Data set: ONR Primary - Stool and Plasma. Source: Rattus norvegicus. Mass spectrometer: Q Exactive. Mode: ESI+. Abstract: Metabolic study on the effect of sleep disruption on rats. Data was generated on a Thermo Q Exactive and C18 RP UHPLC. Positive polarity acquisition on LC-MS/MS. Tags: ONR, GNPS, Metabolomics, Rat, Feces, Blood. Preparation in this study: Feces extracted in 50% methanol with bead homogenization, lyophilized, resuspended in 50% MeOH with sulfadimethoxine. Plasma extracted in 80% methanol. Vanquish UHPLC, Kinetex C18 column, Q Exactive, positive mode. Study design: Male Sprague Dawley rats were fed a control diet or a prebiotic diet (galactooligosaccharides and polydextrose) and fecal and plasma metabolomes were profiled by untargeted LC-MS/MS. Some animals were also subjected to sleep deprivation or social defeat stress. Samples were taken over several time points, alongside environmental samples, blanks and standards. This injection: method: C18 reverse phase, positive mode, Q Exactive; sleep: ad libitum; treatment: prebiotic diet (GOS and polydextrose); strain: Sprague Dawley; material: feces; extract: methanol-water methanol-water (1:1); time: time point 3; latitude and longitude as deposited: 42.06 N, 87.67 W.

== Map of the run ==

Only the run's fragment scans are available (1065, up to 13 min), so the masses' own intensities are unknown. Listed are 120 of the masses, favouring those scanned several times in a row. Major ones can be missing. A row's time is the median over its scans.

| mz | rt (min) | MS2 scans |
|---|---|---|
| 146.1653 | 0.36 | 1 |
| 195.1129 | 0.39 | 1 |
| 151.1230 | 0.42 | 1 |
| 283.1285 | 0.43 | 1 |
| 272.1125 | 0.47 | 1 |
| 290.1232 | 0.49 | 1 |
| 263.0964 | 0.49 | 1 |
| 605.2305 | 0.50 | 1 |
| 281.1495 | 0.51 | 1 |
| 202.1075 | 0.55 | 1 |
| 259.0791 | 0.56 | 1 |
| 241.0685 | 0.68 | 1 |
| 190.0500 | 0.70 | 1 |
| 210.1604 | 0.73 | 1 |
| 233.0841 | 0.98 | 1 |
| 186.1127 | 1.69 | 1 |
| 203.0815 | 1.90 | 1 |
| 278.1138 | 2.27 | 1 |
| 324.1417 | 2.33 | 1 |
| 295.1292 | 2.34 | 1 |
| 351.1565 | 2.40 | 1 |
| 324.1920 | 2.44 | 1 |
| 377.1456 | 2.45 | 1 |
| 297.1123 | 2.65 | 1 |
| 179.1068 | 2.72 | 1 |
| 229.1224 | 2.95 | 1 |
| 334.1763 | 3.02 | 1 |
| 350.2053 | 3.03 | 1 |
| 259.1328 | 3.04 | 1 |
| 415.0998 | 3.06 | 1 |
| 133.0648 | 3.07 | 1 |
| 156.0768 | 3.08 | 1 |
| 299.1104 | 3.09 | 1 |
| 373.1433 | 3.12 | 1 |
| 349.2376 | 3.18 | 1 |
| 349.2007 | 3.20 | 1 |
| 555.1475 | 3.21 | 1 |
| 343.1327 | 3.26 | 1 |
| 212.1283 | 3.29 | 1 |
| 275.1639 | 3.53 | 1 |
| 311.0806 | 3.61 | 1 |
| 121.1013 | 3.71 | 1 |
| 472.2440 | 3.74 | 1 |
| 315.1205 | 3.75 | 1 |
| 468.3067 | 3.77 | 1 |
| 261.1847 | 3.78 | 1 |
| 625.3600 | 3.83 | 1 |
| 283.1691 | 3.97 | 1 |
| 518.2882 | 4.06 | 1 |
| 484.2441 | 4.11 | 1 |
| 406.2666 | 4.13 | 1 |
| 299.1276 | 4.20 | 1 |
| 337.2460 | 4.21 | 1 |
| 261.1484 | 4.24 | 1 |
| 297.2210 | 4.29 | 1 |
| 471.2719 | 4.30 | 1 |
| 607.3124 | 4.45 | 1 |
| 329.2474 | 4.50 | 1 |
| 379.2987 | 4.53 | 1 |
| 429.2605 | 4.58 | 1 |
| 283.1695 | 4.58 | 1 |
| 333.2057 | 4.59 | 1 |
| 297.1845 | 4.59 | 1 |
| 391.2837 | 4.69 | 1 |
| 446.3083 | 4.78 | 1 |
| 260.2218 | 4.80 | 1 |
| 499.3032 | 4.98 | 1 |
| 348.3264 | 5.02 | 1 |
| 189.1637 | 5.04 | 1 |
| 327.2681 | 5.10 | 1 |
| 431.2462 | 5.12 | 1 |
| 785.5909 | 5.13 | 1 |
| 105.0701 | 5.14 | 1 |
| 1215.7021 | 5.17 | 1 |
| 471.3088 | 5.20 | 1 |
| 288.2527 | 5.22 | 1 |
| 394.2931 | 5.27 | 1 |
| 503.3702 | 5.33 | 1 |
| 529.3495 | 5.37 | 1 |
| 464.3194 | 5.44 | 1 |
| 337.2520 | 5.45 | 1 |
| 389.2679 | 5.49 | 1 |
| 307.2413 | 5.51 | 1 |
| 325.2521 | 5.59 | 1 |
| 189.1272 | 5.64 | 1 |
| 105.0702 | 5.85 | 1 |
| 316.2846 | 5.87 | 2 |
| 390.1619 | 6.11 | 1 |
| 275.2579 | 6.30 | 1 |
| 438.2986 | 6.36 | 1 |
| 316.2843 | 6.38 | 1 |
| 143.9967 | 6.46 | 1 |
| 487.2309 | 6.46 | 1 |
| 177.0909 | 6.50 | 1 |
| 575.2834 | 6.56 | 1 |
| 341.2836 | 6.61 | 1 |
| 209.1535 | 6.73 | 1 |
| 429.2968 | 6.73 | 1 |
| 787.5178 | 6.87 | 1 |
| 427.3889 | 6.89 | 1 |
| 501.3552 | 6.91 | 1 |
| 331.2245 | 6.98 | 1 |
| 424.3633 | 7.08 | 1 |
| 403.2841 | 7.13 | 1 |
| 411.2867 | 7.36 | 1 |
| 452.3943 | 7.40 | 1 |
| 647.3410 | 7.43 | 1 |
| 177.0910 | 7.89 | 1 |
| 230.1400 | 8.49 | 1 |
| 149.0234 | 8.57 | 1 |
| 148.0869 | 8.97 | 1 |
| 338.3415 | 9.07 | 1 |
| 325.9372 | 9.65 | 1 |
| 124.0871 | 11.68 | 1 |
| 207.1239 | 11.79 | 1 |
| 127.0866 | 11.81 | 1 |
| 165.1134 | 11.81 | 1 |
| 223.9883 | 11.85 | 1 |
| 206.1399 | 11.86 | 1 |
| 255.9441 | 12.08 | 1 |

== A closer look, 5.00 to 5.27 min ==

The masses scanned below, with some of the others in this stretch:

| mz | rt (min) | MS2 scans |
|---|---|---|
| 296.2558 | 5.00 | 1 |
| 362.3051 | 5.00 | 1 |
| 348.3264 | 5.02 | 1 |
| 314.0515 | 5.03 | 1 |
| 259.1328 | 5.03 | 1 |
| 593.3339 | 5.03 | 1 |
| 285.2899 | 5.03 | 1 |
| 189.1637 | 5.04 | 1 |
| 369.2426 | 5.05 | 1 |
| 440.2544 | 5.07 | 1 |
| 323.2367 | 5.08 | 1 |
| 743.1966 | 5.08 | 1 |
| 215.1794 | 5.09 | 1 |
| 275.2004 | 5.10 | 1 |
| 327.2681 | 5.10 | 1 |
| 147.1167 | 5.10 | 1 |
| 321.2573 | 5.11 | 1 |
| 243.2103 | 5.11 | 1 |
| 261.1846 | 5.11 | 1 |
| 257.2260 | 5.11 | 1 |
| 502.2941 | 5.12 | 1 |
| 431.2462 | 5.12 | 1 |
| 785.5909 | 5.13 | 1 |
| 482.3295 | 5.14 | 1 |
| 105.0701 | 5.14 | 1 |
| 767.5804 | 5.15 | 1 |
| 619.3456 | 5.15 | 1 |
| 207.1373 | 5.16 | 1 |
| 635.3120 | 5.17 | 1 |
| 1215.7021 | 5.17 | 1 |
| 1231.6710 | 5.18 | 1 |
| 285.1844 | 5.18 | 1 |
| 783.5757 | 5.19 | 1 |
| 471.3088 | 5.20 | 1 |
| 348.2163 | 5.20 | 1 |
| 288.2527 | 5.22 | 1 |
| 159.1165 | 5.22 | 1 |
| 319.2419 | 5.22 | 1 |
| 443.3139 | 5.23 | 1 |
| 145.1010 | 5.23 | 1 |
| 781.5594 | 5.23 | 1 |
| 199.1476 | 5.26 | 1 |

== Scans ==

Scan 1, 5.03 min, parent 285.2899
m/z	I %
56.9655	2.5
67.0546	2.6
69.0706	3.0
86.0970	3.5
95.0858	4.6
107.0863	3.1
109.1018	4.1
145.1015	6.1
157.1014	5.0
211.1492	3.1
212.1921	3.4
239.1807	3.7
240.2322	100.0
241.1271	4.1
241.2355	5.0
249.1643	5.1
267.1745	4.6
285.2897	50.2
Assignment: Ion C17H37N2O+, likely [M+H]+ of C17H36N2O; structure open. Confidence 0.96.
Annotated peaks: m/z 95.0858 C7H11+; m/z 109.1018 C8H13+; m/z 240.2322 C15H30NO+ (loss of C2H7N); m/z 285.2897 precursor
Candidates for C17H36N2O [M+H]+, with the chance of each: N-[3-(Dimethylamino)propyl]dodecanamide, CCCCCCCCCCCC(=O)NCCCN(C)C: 0.07; N-[2-(dimethylamino)ethyl]tridecanamide, CCCCCCCCCCCCC(=O)NCCN(C)C: 0.03; other: 0.90

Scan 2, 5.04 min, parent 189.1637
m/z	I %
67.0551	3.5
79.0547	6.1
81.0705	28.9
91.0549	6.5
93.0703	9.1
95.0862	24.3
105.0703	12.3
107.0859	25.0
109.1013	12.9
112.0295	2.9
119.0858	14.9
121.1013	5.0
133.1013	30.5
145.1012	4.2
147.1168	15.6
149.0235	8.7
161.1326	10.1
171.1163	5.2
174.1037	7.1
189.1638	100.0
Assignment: The ion is C14H21+. Confidence 1.00.
Annotated peaks: m/z 67.0551 C5H7+; m/z 79.0547 C6H7+; m/z 81.0705 C6H9+; m/z 91.0549 C7H7+ (loss of C7H14); m/z 93.0703 C7H9+ (loss of C7H12); m/z 95.0862 C7H11+ (loss of C7H10); m/z 105.0703 C8H9+ (loss of C6H12); m/z 107.0859 C8H11+ (loss of C6H10); m/z 109.1013 C8H13+ (loss of C6H8); m/z 119.0858 C9H11+ (loss of C5H10); m/z 121.1013 C9H13+ (loss of C5H8); m/z 133.1013 C10H13+ (loss of C4H8); m/z 145.1012 C11H13+ (loss of C3H8); m/z 147.1168 C11H15+ (loss of C3H6); m/z 161.1326 C12H17+ (loss of C2H4); m/z 189.1638 precursor

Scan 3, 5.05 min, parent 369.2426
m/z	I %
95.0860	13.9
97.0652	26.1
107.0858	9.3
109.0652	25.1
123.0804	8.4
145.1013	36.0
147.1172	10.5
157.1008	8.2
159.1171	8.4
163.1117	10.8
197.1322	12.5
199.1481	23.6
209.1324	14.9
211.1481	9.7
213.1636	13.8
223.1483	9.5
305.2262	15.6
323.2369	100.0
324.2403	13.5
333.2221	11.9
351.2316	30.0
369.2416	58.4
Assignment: The ion is C24H33O3+. Confidence 1.00.
Annotated peaks: m/z 95.0860 C7H11+; m/z 97.0652 C6H9O+; m/z 107.0858 C8H11+; m/z 109.0652 C7H9O+; m/z 123.0804 C8H11O+; m/z 145.1013 C11H13+; m/z 147.1172 C11H15+; m/z 157.1008 C12H13+; m/z 159.1171 C12H15+; m/z 163.1117 C11H15O+; m/z 197.1322 C15H17+; m/z 199.1481 C15H19+; m/z 209.1324 C16H17+; m/z 211.1481 C16H19+; m/z 213.1636 C16H21+; m/z 223.1483 C17H19+; m/z 305.2262 C23H29+ (loss of CH2O2 + H2O); m/z 323.2369 C23H31O+ (loss of CH2O2); m/z 333.2221 C24H29O+ (loss of 2 H2O); m/z 351.2316 C24H31O2+ (loss of H2O); m/z 369.2416 precursor
Candidates for C24H34O4 [M+H-H2O]+, with the chance of each: 3,12-Dioxochol-4-en-24-oic Acid, CC(CCC(=O)O)C1CCC2C3CCC4=CC(=O)CCC4(C)C3CC(=O)C12C: 0.17; other: 0.83

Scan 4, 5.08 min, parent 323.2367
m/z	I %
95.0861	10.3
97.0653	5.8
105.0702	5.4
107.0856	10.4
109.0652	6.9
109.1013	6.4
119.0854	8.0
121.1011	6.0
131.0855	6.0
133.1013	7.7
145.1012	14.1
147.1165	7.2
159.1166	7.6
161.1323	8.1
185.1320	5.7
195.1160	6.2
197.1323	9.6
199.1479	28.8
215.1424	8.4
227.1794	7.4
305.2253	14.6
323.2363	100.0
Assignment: Tentative composition C23H31O+. Confidence 0.90.
Annotated peaks: m/z 95.0861 C7H11+; m/z 97.0653 C6H9O+; m/z 105.0702 C8H9+; m/z 107.0856 C8H11+; m/z 109.0652 C7H9O+; m/z 109.1013 C8H13+; m/z 119.0854 C9H11+; m/z 121.1011 C9H13+; m/z 131.0855 C10H11+; m/z 133.1013 C10H13+; m/z 145.1012 C11H13+; m/z 147.1165 C11H15+; m/z 159.1166 C12H15+; m/z 161.1323 C12H17+; m/z 185.1320 C14H17+; m/z 197.1323 C15H17+; m/z 199.1479 C15H19+; m/z 215.1424 C15H19O+; m/z 227.1794 C17H23+ (loss of C6H8O); m/z 323.2363 precursor

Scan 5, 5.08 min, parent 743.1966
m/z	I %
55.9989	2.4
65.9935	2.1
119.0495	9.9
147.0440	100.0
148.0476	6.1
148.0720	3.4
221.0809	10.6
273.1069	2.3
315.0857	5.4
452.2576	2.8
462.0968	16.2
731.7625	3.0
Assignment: Tentative composition C39H35O15+. Confidence 0.58.
Annotated peaks: m/z 119.0495 C8H7O+; m/z 147.0440 C9H7O2+; m/z 221.0809 C12H13O4+; m/z 315.0857 C17H15O6+; m/z 462.0968 C25H18O9+•

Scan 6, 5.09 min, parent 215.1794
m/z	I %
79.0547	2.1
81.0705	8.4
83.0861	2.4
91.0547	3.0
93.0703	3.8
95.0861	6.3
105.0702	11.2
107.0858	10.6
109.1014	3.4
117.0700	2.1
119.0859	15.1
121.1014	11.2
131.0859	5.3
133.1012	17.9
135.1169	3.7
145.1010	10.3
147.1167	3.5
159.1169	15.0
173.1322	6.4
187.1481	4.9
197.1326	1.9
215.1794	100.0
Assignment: The ion is C16H23+. May be an in-source fragment. Confidence 1.00.
Annotated peaks: m/z 79.0547 C6H7+; m/z 81.0705 C6H9+; m/z 83.0861 C6H11+; m/z 91.0547 C7H7+; m/z 93.0703 C7H9+; m/z 95.0861 C7H11+; m/z 105.0702 C8H9+; m/z 107.0858 C8H11+; m/z 109.1014 C8H13+; m/z 117.0700 C9H9+ (loss of C7H14); m/z 119.0859 C9H11+ (loss of C7H12); m/z 121.1014 C9H13+ (loss of C7H10); m/z 131.0859 C10H11+ (loss of C6H12); m/z 133.1012 C10H13+ (loss of C6H10); m/z 135.1169 C10H15+ (loss of C6H8); m/z 145.1010 C11H13+ (loss of C5H10); m/z 147.1167 C11H15+ (loss of C5H8); m/z 159.1169 C12H15+ (loss of C4H8); m/z 173.1322 C13H17+ (loss of C3H6); m/z 187.1481 C14H19+ (loss of C2H4); m/z 215.1794 precursor

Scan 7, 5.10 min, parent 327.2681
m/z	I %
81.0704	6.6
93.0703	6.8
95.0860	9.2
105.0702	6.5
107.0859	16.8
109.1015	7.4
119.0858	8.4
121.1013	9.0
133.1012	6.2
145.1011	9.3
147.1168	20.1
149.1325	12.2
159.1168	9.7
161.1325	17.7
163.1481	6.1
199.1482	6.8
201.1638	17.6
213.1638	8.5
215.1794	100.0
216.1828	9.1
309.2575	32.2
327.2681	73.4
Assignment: The ion is C23H35O+. Confidence 1.00.
Annotated peaks: m/z 81.0704 C6H9+; m/z 93.0703 C7H9+; m/z 95.0860 C7H11+; m/z 105.0702 C8H9+; m/z 107.0859 C8H11+; m/z 109.1015 C8H13+; m/z 119.0858 C9H11+; m/z 121.1013 C9H13+; m/z 133.1012 C10H13+; m/z 145.1011 C11H13+; m/z 147.1168 C11H15+; m/z 149.1325 C11H17+; m/z 159.1168 C12H15+; m/z 161.1325 C12H17+; m/z 163.1481 C12H19+; m/z 199.1482 C15H19+; m/z 201.1638 C15H21+; m/z 213.1638 C16H21+; m/z 215.1794 C16H23+; m/z 309.2575 C23H33+ (loss of H2O); m/z 327.2681 precursor

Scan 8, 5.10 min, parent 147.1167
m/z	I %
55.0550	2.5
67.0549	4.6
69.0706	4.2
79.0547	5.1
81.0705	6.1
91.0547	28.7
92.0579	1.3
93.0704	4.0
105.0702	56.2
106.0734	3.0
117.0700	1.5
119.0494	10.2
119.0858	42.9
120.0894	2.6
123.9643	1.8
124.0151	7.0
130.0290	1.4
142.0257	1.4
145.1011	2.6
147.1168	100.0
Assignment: The ion is C11H15+. Confidence 1.00.
Annotated peaks: m/z 55.0550 C4H7+ (loss of C7H8); m/z 67.0549 C5H7+ (loss of C6H8); m/z 69.0706 C5H9+ (loss of C6H6); m/z 79.0547 C6H7+ (loss of C5H8); m/z 81.0705 C6H9+ (loss of C5H6); m/z 91.0547 C7H7+ (loss of C4H8); m/z 93.0704 C7H9+ (loss of C4H6); m/z 105.0702 C8H9+ (loss of C3H6); m/z 119.0858 C9H11+ (loss of C2H4); m/z 147.1168 precursor

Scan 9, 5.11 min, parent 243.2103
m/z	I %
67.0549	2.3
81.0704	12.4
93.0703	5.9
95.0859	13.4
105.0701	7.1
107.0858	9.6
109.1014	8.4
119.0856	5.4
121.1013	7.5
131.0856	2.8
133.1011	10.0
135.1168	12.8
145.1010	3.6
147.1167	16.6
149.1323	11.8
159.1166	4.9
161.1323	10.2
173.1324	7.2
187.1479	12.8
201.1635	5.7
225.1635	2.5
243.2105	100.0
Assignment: The ion is C18H27+. Confidence 1.00.
Annotated peaks: m/z 67.0549 C5H7+; m/z 81.0704 C6H9+; m/z 93.0703 C7H9+; m/z 95.0859 C7H11+; m/z 105.0701 C8H9+; m/z 107.0858 C8H11+; m/z 109.1014 C8H13+; m/z 119.0856 C9H11+; m/z 121.1013 C9H13+; m/z 131.0856 C10H11+; m/z 133.1011 C10H13+; m/z 135.1168 C10H15+; m/z 145.1010 C11H13+ (loss of C7H14); m/z 147.1167 C11H15+ (loss of C7H12); m/z 149.1323 C11H17+ (loss of C7H10); m/z 159.1166 C12H15+ (loss of C6H12); m/z 161.1323 C12H17+ (loss of C6H10); m/z 173.1324 C13H17+ (loss of C5H10); m/z 187.1479 C14H19+ (loss of C4H8); m/z 201.1635 C15H21+ (loss of C3H6); m/z 243.2105 precursor

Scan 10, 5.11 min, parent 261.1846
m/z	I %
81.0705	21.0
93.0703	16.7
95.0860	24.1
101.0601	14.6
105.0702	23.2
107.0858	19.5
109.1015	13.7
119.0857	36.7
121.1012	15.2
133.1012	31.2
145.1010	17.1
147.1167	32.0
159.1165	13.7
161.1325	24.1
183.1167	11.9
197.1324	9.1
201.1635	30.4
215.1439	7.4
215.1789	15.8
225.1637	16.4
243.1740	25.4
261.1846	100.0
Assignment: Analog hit: Walleminone | C=C1CC(O)C(O)C(C)C(=O)CC2C1CC2(C)C | [M+H-H2O]+ | delta +26.0157 | +C2H2. That gives C17H25O2+. Likely change: C2H2 more (two carbons and a double bond). The link is tentative.
Annotated peaks: m/z 81.0705 C6H9+; m/z 93.0703 C7H9+; m/z 95.0860 C7H11+; m/z 105.0702 C8H9+; m/z 107.0858 C8H11+; m/z 109.1015 C8H13+; m/z 119.0857 C9H11+; m/z 121.1012 C9H13+; m/z 133.1012 C10H13+; m/z 145.1010 C11H13+; m/z 147.1167 C11H15+; m/z 159.1165 C12H15+; m/z 161.1325 C12H17+; m/z 183.1167 C14H15+; m/z 197.1324 C15H17+; m/z 201.1635 C15H21+ (loss of C2H4O2); m/z 215.1789 C16H23+ (loss of CH2O2); m/z 225.1637 C17H21+ (loss of 2 H2O); m/z 243.1740 C17H23O+ (loss of H2O); m/z 261.1846 precursor

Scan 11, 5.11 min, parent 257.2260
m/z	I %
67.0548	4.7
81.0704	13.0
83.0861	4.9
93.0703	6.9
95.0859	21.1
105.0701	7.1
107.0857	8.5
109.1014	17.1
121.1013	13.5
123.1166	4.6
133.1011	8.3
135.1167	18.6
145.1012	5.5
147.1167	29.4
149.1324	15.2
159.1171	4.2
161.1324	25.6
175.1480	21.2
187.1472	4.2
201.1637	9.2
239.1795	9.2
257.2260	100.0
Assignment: The ion is C19H29+. Confidence 1.00.
Annotated peaks: m/z 67.0548 C5H7+; m/z 81.0704 C6H9+; m/z 83.0861 C6H11+; m/z 93.0703 C7H9+; m/z 95.0859 C7H11+; m/z 105.0701 C8H9+; m/z 107.0857 C8H11+; m/z 109.1014 C8H13+; m/z 121.1013 C9H13+; m/z 123.1166 C9H15+; m/z 133.1011 C10H13+; m/z 135.1167 C10H15+; m/z 145.1012 C11H13+; m/z 147.1167 C11H15+; m/z 149.1324 C11H17+; m/z 159.1171 C12H15+ (loss of C7H14); m/z 161.1324 C12H17+ (loss of C7H12); m/z 175.1480 C13H19+ (loss of C6H10); m/z 201.1637 C15H21+ (loss of C4H8); m/z 257.2260 precursor
Candidates, with the chance of each: Androstane-3,17-diol, CC12CCC3C(CCC4CC(O)CCC43C)C1CCC2O as [M+H-2H2O]+: 0.17; CC12CCCC1C1CC=C3CC(O)CCC3(C)C1CC2 as [M+H-H2O]+: 0.09; CC12CCCC=C1CCC1C2CCC2(C)C(O)CCC12 as [M+H-H2O]+: 0.09; other: 0.65

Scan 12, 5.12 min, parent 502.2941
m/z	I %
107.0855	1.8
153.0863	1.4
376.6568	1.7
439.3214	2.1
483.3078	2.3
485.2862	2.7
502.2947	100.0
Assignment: Tentative composition C27H45NNaO4S+. This ion alone may not settle the call.

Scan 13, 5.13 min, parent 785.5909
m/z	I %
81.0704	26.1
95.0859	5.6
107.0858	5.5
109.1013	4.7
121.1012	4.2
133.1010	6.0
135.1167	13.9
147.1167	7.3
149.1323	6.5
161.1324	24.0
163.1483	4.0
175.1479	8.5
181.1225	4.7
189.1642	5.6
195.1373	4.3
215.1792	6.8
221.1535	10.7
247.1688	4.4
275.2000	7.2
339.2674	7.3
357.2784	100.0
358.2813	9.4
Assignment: The ion is C48H81O8+. Confidence 1.00.
Annotated peaks: m/z 81.0704 C6H9+; m/z 95.0859 C7H11+; m/z 107.0858 C8H11+; m/z 109.1013 C8H13+; m/z 121.1012 C9H13+; m/z 133.1010 C10H13+; m/z 135.1167 C10H15+; m/z 147.1167 C11H15+; m/z 149.1323 C11H17+; m/z 161.1324 C12H17+; m/z 163.1483 C12H19+; m/z 175.1479 C13H19+; m/z 181.1225 C11H17O2+; m/z 189.1642 C14H21+; m/z 195.1373 C12H19O2+; m/z 215.1792 C16H23+; m/z 221.1535 C14H21O2+; m/z 247.1688 C16H23O2+; m/z 275.2000 C18H27O2+; m/z 339.2674 C24H35O+; m/z 357.2784 C24H37O2+

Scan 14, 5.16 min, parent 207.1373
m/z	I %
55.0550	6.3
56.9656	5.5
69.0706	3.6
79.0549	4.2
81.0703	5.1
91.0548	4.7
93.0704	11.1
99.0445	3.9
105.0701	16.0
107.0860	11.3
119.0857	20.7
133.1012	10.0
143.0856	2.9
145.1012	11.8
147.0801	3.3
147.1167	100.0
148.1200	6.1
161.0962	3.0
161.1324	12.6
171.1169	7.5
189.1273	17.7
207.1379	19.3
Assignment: The ion is C13H19O2+. Confidence 1.00.
Annotated peaks: m/z 55.0550 C4H7+; m/z 79.0549 C6H7+; m/z 81.0703 C6H9+; m/z 91.0548 C7H7+; m/z 93.0704 C7H9+; m/z 105.0701 C8H9+; m/z 107.0860 C8H11+; m/z 119.0857 C9H11+ (loss of C4H8O2); m/z 133.1012 C10H13+ (loss of C3H6O2); m/z 145.1012 C11H13+ (loss of C2H6O2); m/z 147.1167 C11H15+ (loss of C2H4O2); m/z 161.1324 C12H17+ (loss of CH2O2); m/z 171.1169 C13H15+ (loss of 2 H2O); m/z 189.1273 C13H17O+ (loss of H2O); m/z 207.1379 precursor

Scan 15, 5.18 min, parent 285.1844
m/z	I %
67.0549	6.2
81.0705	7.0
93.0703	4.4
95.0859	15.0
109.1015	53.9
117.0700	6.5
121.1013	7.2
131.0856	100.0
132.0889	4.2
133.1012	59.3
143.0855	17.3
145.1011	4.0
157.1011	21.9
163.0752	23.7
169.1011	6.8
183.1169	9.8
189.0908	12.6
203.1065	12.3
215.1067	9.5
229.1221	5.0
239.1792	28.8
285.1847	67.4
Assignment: The ion is C19H25O2+. Confidence 1.00.
Annotated peaks: m/z 67.0549 C5H7+; m/z 81.0705 C6H9+; m/z 93.0703 C7H9+; m/z 95.0859 C7H11+; m/z 109.1015 C8H13+; m/z 117.0700 C9H9+; m/z 121.1013 C9H13+; m/z 131.0856 C10H11+; m/z 133.1012 C10H13+; m/z 143.0855 C11H11+; m/z 145.1011 C11H13+; m/z 157.1011 C12H13+; m/z 163.0752 C10H11O2+; m/z 169.1011 C13H13+; m/z 183.1169 C14H15+; m/z 189.0908 C12H13O2+ (loss of C7H12); m/z 203.1065 C13H15O2+ (loss of C6H10); m/z 215.1067 C14H15O2+ (loss of C5H10); m/z 229.1221 C15H17O2+ (loss of C4H8); m/z 239.1792 C18H23+ (loss of CH2O2); m/z 285.1847 precursor

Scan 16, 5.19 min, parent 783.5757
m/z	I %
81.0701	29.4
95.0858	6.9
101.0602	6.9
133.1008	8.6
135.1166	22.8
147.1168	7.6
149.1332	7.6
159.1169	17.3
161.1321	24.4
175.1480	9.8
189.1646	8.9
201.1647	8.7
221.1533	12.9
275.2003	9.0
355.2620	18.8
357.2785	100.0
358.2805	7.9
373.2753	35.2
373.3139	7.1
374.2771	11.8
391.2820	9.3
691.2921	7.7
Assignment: Tentative composition C48H79O8+. Confidence 0.58.
Annotated peaks: m/z 81.0701 C6H9+; m/z 95.0858 C7H11+; m/z 101.0602 C5H9O2+; m/z 133.1008 C10H13+; m/z 135.1166 C10H15+; m/z 147.1168 C11H15+; m/z 149.1332 C11H17+; m/z 159.1169 C12H15+; m/z 161.1321 C12H17+; m/z 175.1480 C13H19+; m/z 189.1646 C14H21+; m/z 201.1647 C15H21+; m/z 221.1533 C14H21O2+; m/z 275.2003 C18H27O2+; m/z 357.2785 C24H37O2+; m/z 373.2753 C24H37O3+
Candidates for C48H78O8 [M+H]+, with the chance of each: CC(CCC(=O)O)C1CCC2C3C(O)CC4CC(OC(=O)CCC(C)C5CCC6C7C(O)CC8CC(O)CCC8(C)C7CC(O)C56C)CCC4(C)C3CCC12C: 0.08; CC(CCC(=O)OC1CCC2(C)C(C1)CC(O)C1C2CC(O)C2(C)C(C(C)CCC(=O)O)CCC12)C1CCC2C3CCC4CC(O)CCC4(C)C3CC(O)C12C: 0.03; other: 0.89

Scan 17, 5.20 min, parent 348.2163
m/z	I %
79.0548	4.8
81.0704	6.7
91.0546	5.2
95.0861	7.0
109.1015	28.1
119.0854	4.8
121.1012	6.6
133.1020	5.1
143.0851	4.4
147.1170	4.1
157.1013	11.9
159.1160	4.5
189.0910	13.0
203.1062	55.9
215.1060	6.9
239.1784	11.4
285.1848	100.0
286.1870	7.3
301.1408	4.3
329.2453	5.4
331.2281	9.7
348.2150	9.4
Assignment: Ion C20H30NO4+, likely [M+NH4]+ of C20H26O4; structure open. Confidence 0.97.
Annotated peaks: m/z 79.0548 C6H7+; m/z 81.0704 C6H9+; m/z 91.0546 C7H7+; m/z 95.0861 C7H11+; m/z 109.1015 C8H13+; m/z 119.0854 C9H11+; m/z 121.1012 C9H13+; m/z 133.1020 C10H13+; m/z 143.0851 C11H11+; m/z 147.1170 C11H15+; m/z 157.1013 C12H13+; m/z 189.0910 C12H13O2+; m/z 203.1062 C13H15O2+; m/z 215.1060 C14H15O2+; m/z 285.1848 C19H25O2+ (loss of CH5NO2); m/z 348.2150 precursor
Candidates for C20H26O4 [M+NH4]+, with the chance of each: CC(C(=O)O)c1ccc2c(c1)CCC1C(C)(C(=O)O)CCCC21C: 0.36; other: 0.64

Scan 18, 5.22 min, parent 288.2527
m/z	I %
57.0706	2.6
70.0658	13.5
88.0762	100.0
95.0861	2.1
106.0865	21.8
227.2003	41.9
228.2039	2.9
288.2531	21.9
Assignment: [M+H]+ of Lauryl diethanolamide (C16H33NO3); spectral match. CCCCCCCCCCCC(=O)N(CCO)CCO The spectrum does not place double bonds or branches.
Annotated peaks: m/z 70.0658 C4H8N+; m/z 88.0762 C4H10NO+; m/z 95.0861 C7H11+; m/z 106.0865 C4H12NO2+; m/z 227.2003 C14H27O2+ (loss of C2H7NO); m/z 288.2531 precursor

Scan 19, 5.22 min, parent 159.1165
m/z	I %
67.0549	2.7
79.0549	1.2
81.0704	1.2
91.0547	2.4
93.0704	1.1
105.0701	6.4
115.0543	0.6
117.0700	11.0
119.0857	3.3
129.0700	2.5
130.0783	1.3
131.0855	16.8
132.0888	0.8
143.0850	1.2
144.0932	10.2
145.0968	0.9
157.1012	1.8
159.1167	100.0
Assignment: The ion is C12H15+. Confidence 1.00.
Annotated peaks: m/z 67.0549 C5H7+ (loss of C7H8); m/z 79.0549 C6H7+ (loss of C6H8); m/z 81.0704 C6H9+ (loss of C6H6); m/z 91.0547 C7H7+ (loss of C5H8); m/z 93.0704 C7H9+ (loss of C5H6); m/z 105.0701 C8H9+ (loss of C4H6); m/z 117.0700 C9H9+ (loss of C3H6); m/z 119.0857 C9H11+ (loss of C3H4); m/z 129.0700 C10H9+ (loss of C2H6); m/z 131.0855 C10H11+ (loss of C2H4); m/z 143.0850 C11H11+ (loss of CH4); m/z 144.0932 C11H12+•; m/z 159.1167 precursor

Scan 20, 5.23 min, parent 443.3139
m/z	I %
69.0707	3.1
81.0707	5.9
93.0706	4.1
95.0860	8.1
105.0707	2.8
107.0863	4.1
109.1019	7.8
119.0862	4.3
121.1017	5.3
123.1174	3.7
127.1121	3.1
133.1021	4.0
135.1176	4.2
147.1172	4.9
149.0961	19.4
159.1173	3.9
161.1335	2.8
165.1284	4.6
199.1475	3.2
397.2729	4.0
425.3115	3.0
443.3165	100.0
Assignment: Tentative composition C28H43O4+. Confidence 0.50.
Annotated peaks: m/z 69.0707 C5H9+; m/z 81.0707 C6H9+; m/z 93.0706 C7H9+; m/z 95.0860 C7H11+; m/z 105.0707 C8H9+; m/z 107.0863 C8H11+; m/z 109.1019 C8H13+; m/z 119.0862 C9H11+; m/z 121.1017 C9H13+; m/z 123.1174 C9H15+; m/z 127.1121 C8H15O+; m/z 133.1021 C10H13+; m/z 135.1176 C10H15+; m/z 147.1172 C11H15+; m/z 149.0961 C10H13O+; m/z 159.1173 C12H15+; m/z 161.1335 C12H17+; m/z 165.1284 C11H17O+; m/z 199.1475 C15H19+; m/z 397.2729 C26H37O3+ (loss of C2H6O); m/z 443.3165 precursor

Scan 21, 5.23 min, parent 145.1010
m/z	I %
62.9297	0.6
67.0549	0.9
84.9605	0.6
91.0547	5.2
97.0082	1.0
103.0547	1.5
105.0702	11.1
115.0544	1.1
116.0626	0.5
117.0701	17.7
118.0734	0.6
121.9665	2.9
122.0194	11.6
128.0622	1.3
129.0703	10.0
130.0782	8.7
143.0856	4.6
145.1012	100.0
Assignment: The ion is C11H13+. Confidence 1.00.
Annotated peaks: m/z 67.0549 C5H7+ (loss of C6H6); m/z 91.0547 C7H7+ (loss of C4H6); m/z 103.0547 C8H7+ (loss of C3H6); m/z 105.0702 C8H9+ (loss of C3H4); m/z 115.0544 C9H7+ (loss of C2H6); m/z 117.0701 C9H9+ (loss of C2H4); m/z 129.0703 C10H9+ (loss of CH4); m/z 130.0782 C10H10+•; m/z 145.1012 precursor

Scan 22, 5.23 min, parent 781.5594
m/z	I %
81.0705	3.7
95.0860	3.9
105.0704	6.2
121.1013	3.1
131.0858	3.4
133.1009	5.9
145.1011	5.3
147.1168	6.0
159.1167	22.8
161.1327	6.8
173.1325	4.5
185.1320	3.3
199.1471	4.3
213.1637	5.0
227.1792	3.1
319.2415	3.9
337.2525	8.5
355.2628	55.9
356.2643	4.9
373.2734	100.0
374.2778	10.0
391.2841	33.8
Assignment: The ion is C48H77O8+. Confidence 0.98.
Annotated peaks: m/z 105.0704 C8H9+; m/z 133.1009 C10H13+; m/z 145.1011 C11H13+; m/z 147.1168 C11H15+; m/z 159.1167 C12H15+; m/z 161.1327 C12H17+; m/z 173.1325 C13H17+; m/z 213.1637 C16H21+; m/z 337.2525 C24H33O+; m/z 355.2628 C24H35O2+; m/z 373.2734 C24H37O3+; m/z 391.2841 C24H39O4+

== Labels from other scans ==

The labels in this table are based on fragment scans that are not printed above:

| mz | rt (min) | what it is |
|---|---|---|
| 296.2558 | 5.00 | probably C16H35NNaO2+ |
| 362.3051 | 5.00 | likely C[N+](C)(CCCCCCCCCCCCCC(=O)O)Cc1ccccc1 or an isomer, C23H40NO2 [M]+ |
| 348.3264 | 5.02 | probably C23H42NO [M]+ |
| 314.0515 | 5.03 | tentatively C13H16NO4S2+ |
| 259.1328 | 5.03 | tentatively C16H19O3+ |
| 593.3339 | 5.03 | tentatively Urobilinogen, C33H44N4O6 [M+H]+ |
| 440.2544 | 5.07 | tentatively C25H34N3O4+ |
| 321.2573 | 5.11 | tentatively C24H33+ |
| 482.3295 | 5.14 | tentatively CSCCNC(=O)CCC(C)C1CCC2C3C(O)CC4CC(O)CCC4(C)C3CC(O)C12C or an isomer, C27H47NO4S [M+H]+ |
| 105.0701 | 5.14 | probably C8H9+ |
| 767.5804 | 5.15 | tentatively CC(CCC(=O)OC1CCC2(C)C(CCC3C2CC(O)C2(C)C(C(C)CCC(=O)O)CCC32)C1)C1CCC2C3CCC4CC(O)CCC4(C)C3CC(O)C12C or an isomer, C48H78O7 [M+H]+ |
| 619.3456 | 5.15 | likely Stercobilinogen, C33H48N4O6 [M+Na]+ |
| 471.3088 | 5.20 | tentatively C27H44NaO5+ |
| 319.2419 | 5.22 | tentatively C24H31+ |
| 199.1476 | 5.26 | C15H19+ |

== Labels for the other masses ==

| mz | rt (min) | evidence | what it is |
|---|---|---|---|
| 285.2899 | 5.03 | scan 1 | probably C17H36N2O [M+H]+ |
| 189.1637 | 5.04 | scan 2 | C14H21+ |
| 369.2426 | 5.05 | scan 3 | C24H33O3+ |
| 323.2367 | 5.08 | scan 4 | tentatively C23H31O+ |
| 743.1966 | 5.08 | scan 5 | tentatively C39H35O15+ |
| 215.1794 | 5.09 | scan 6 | C16H23+ |
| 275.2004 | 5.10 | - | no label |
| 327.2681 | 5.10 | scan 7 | C23H35O+ |
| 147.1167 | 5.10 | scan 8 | C11H15+ |
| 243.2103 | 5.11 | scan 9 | C18H27+ |
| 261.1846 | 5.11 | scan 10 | C17H25O2+ |
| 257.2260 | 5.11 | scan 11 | C19H29+ |
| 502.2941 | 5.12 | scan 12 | tentatively C27H45NNaO4S+ |
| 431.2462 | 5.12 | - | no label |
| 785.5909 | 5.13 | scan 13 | C48H81O8+ |
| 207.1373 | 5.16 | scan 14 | C13H19O2+ |
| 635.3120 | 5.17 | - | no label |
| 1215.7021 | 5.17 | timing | probably [2M+Na]+ of the molecule that gives 619.3456 (likely Stercobilinogen) |
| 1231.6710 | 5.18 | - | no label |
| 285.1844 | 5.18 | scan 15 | C19H25O2+ |
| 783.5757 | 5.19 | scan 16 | tentatively C48H79O8+ |
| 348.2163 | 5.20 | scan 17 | probably C20H26O4 [M+NH4]+ |
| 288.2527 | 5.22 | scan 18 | putatively Lauryl diethanolamide or an isomer, C16H33NO3 [M+H]+, usually a lab contaminant |
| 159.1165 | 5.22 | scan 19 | C12H15+ |
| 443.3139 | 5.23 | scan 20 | tentatively C28H43O4+ |
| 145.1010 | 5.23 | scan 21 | C11H13+ |
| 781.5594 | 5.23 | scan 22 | C48H77O8+ |

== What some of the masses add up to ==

- At 5.15 min, 2 masses probably come from one molecule, likely Stercobilinogen (C33H48N4O6): 619.3456 [M+Na]+ and 1215.7021 [2M+Na]+.